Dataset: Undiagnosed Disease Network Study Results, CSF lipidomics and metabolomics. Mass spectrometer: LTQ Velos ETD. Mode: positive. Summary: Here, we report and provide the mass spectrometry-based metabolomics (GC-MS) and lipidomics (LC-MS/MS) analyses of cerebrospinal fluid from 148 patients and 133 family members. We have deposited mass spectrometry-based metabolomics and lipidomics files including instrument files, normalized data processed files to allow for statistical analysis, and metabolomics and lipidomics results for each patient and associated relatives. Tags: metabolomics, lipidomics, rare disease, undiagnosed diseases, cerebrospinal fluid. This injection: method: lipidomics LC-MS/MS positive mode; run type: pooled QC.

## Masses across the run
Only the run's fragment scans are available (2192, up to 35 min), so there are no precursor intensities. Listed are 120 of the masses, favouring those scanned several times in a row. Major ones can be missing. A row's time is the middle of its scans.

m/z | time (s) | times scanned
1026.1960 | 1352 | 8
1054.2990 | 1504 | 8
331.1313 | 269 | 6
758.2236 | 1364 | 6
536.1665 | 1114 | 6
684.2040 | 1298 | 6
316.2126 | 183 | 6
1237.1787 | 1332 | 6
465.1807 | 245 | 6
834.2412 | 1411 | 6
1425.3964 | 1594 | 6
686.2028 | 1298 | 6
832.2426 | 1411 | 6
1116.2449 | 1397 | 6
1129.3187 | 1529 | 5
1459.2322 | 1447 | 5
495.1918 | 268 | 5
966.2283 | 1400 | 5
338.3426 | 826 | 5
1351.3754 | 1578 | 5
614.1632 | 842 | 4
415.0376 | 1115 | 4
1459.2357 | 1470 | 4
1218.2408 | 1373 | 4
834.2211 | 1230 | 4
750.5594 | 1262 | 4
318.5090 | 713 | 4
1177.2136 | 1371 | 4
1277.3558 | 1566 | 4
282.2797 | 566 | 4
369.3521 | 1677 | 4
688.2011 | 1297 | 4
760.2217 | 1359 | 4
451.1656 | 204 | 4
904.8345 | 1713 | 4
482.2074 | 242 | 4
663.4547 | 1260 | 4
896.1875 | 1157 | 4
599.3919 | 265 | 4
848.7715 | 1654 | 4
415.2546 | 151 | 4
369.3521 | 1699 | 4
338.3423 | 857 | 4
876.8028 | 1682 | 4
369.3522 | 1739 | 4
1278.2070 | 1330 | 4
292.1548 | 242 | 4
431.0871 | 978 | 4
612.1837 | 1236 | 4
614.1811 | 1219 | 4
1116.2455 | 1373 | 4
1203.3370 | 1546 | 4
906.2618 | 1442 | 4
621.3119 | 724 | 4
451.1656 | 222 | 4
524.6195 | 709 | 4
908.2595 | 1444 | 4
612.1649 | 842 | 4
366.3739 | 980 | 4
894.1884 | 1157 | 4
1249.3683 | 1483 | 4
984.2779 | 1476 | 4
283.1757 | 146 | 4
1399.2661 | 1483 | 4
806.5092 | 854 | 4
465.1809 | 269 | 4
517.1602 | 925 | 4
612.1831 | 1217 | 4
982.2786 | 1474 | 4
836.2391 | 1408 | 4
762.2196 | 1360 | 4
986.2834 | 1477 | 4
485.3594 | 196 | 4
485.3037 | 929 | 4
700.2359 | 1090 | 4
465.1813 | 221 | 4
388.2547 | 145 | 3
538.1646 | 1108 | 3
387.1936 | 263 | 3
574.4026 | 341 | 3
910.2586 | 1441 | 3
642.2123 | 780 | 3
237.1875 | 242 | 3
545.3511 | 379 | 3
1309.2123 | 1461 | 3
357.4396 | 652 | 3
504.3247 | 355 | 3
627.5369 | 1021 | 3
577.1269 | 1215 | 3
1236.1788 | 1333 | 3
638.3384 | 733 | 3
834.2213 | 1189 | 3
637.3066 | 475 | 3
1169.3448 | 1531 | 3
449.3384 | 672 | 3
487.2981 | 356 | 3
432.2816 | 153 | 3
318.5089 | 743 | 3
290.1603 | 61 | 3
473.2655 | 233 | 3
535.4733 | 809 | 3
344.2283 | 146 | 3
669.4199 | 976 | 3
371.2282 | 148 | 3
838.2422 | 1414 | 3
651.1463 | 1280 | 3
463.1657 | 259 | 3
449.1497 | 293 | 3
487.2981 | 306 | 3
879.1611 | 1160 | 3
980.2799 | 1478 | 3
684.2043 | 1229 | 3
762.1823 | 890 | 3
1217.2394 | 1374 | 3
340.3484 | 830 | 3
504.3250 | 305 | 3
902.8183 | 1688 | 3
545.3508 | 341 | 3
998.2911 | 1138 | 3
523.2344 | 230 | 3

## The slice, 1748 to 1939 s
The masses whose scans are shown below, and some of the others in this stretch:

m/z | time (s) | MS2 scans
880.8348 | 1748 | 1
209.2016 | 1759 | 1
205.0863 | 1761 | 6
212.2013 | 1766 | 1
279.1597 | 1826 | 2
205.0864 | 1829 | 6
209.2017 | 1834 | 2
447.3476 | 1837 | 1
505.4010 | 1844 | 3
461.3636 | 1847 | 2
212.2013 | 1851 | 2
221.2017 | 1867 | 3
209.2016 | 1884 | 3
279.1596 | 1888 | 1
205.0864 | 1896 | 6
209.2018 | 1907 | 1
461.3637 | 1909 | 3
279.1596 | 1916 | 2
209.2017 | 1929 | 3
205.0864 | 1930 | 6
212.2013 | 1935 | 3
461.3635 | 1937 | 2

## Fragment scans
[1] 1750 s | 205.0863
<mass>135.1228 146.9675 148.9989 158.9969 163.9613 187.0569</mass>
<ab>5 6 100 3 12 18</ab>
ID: Best ion formula, uncertain: C12H13O3+. A better scan would help confirm this. Some main peaks are unassigned, so the spectrum may be mixed.

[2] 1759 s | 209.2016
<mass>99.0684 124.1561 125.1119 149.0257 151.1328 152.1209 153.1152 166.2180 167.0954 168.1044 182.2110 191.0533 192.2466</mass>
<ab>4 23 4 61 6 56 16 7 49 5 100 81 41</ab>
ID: Ion formula C13H25N2+; adduct and structure open. A better scan would help confirm this.

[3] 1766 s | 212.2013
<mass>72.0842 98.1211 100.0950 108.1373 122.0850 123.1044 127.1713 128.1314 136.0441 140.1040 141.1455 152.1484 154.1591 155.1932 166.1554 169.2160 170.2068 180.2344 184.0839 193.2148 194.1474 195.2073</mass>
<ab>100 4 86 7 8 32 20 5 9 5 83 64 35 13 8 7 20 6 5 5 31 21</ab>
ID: Best ion formula, uncertain: C13H26NO+. Some main peaks are unassigned, so the spectrum may be mixed.

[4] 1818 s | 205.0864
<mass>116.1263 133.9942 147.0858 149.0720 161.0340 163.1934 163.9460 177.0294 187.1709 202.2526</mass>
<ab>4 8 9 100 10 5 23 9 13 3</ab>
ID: Best ion formula, uncertain: C12H13O3+. A better scan would help confirm this. Some main peaks are unassigned, so the spectrum may be mixed.

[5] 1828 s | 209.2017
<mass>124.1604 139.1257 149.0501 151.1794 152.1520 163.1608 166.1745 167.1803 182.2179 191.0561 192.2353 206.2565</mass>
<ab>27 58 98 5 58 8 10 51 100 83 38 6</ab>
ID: Ion formula C13H25N2+; adduct and structure open. A better scan would help confirm this.

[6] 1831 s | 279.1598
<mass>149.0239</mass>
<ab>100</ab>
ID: C16H23O4+; most likely C16H22O4 as [M+H]+. No structure assigned.
Fragment ions: m/z 149.0239 C8H5O3+ loss of C8H18O
Structure candidates for C16H22O4 [M+H]+, most likely first: Dibutyl phthalate, CCCCOC(=O)c1ccccc1C(=O)OCCCC, p=0.27 | Diisobutyl phthalate, CC(C)COC(=O)c1ccccc1C(=O)OCC(C)C, p=0.07 | Octyl hydrogen phthalate, CCCCCCCCOC(=O)c1ccccc1C(=O)O, p=0.07 | not listed, p=0.59

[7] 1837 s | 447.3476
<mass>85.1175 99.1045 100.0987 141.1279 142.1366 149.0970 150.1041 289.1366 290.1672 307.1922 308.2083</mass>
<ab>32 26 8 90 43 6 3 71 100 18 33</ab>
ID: Best ion formula, uncertain: C28H47O4+. Some main peaks are unassigned, so the spectrum may be mixed.

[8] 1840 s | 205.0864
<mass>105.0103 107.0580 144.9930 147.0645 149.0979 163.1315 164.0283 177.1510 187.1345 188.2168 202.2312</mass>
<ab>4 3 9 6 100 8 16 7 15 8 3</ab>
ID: Best ion formula, uncertain: C12H13O3+. A better scan would help confirm this. Some main peaks are unassigned, so the spectrum may be mixed.

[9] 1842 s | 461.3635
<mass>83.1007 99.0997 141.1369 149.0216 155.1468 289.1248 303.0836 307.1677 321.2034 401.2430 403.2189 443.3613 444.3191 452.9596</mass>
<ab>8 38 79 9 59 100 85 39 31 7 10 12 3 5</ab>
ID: Best ion formula, uncertain: C29H49O4+. Another ion of the same compound would help confirm this. Some main peaks are unassigned, so the spectrum may be mixed.

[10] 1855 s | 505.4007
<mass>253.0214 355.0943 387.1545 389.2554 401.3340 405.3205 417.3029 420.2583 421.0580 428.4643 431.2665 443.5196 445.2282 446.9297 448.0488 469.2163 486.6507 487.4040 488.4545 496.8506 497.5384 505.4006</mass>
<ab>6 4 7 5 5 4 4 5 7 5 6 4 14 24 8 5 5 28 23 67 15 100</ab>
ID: Best ion formula, uncertain: C30H53N2O4+. A better scan would help confirm this. Some main peaks are unassigned, so the spectrum may be mixed.

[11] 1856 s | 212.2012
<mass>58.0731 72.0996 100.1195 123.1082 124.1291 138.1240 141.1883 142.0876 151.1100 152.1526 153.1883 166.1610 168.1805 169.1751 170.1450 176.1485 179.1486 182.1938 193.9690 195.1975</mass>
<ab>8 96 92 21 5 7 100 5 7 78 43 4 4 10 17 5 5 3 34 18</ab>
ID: Best ion formula, uncertain: C13H26NO+. Some main peaks are unassigned, so the spectrum may be mixed.

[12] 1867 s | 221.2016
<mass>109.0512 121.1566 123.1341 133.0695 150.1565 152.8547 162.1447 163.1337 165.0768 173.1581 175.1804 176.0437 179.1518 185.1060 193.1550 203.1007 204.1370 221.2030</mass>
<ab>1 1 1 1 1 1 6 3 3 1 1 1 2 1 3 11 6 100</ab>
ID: Unassigned.

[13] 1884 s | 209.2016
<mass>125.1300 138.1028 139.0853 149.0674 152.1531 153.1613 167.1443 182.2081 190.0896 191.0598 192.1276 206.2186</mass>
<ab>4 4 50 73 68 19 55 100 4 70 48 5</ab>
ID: Best ion formula, uncertain: C13H25N2+. A better scan would help confirm this.

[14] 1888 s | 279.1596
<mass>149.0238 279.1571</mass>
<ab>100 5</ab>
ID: C16H23O4+; most likely C16H22O4 as [M+H]+. No structure assigned.
Fragment ions: m/z 149.0238 C8H5O3+ loss of C8H18O | m/z 279.1571 precursor
Structure candidates for C16H22O4 [M+H]+, most likely first: Dibutyl phthalate, CCCCOC(=O)c1ccccc1C(=O)OCCCC, p=0.28 | Diisobutyl phthalate, CC(C)COC(=O)c1ccccc1C(=O)OCC(C)C, p=0.08 | Octyl hydrogen phthalate, CCCCCCCCOC(=O)c1ccccc1C(=O)O, p=0.07 | not listed, p=0.57

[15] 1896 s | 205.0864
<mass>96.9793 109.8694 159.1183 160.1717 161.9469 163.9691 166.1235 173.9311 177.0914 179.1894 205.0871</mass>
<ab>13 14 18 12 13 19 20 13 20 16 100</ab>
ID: Ion formula C12H13O3+; adduct and structure open. A better scan would help confirm this.

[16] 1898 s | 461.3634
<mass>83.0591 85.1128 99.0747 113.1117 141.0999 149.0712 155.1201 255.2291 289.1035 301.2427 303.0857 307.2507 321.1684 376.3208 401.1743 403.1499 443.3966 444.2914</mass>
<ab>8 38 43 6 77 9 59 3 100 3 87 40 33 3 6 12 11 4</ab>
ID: Best ion formula, uncertain: C29H49O4+. Another ion of the same compound would help confirm this. Some main peaks are unassigned, so the spectrum may be mixed.

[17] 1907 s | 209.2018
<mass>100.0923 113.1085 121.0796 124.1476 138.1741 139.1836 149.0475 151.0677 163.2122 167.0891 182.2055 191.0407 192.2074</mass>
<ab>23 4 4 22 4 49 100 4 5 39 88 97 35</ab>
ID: Best ion formula, uncertain: C13H25N2+. A better scan would help confirm this.

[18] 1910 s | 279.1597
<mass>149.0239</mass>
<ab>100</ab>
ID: C16H23O4+; most likely C16H22O4 as [M+H]+. No structure assigned. Likely class: Benzene and substituted derivatives.
Fragment ions: m/z 149.0239 C8H5O3+ loss of C8H18O

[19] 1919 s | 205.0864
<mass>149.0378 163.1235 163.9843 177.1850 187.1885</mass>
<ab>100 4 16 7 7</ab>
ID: Ion formula C12H13O3+; adduct and structure open. A better scan would help confirm this.

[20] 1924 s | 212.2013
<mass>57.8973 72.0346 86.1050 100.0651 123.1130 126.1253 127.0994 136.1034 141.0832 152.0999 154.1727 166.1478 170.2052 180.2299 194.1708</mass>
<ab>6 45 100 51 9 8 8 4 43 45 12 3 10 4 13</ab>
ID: Best ion formula, uncertain: C13H26NO+. Some main peaks are unassigned, so the spectrum may be mixed.

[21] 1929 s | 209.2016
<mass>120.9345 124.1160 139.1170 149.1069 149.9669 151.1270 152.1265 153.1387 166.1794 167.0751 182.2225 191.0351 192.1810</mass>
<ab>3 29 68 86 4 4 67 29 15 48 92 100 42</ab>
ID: Best ion formula, uncertain: C13H25N2+. A better scan would help confirm this.

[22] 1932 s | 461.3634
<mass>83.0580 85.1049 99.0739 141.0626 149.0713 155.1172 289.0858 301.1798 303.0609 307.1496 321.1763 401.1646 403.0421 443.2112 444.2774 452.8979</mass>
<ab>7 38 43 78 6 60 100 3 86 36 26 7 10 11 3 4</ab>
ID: Best ion formula, uncertain: C29H49O4+. Another ion of the same compound would help confirm this. Some main peaks are unassigned, so the spectrum may be mixed.

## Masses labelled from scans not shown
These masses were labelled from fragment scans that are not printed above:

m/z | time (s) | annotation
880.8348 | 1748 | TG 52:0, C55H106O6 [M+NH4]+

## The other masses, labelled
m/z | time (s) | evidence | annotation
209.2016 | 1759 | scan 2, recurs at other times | probably C13H25N2+ (perhaps background, or a peak's tail)
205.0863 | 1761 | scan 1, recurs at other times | tentatively C12H13O3+ (the spectrum may be mixed) (perhaps background, or a peak's tail)
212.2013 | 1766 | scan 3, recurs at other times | tentatively C13H26NO+ (the spectrum may be mixed) (perhaps background, or a peak's tail)
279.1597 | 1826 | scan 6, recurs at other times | probably C16H22O4 [M+H]+ (perhaps background, or a peak's tail)
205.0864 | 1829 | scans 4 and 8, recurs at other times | tentatively C12H13O3+ (the spectrum may be mixed) (perhaps background, or a peak's tail)
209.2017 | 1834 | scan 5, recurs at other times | probably C13H25N2+ (perhaps background, or a peak's tail)
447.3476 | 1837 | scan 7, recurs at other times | tentatively C28H47O4+ (the spectrum may be mixed) (perhaps background, or a peak's tail)
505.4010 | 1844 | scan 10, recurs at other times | tentatively C30H53N2O4+ (the spectrum may be mixed) (perhaps background, or a peak's tail)
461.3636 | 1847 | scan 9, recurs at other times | tentatively C29H49O4+ (the spectrum may be mixed) (perhaps background, or a peak's tail)
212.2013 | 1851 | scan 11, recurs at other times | tentatively C13H26NO+ (the spectrum may be mixed) (perhaps background, or a peak's tail)
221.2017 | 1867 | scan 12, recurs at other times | unknown (perhaps background, or a peak's tail)
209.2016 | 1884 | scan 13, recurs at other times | tentatively C13H25N2+ (perhaps background, or a peak's tail)
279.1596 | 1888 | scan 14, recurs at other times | probably C16H22O4 [M+H]+ (perhaps background, or a peak's tail)
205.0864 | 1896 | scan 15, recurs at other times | probably C12H13O3+ (perhaps background, or a peak's tail)
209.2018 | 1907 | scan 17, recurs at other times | tentatively C13H25N2+ (perhaps background, or a peak's tail)
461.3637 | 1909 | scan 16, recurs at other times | tentatively C29H49O4+ (the spectrum may be mixed) (perhaps background, or a peak's tail)
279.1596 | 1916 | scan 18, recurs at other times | probably C16H22O4 [M+H]+ (perhaps background, or a peak's tail)
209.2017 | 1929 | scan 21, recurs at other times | tentatively C13H25N2+ (perhaps background, or a peak's tail)
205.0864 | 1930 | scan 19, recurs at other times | probably C12H13O3+ (perhaps background, or a peak's tail)
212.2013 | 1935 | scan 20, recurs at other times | tentatively C13H26NO+ (the spectrum may be mixed) (perhaps background, or a peak's tail)
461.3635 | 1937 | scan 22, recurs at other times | tentatively C29H49O4+ (the spectrum may be mixed) (perhaps background, or a peak's tail)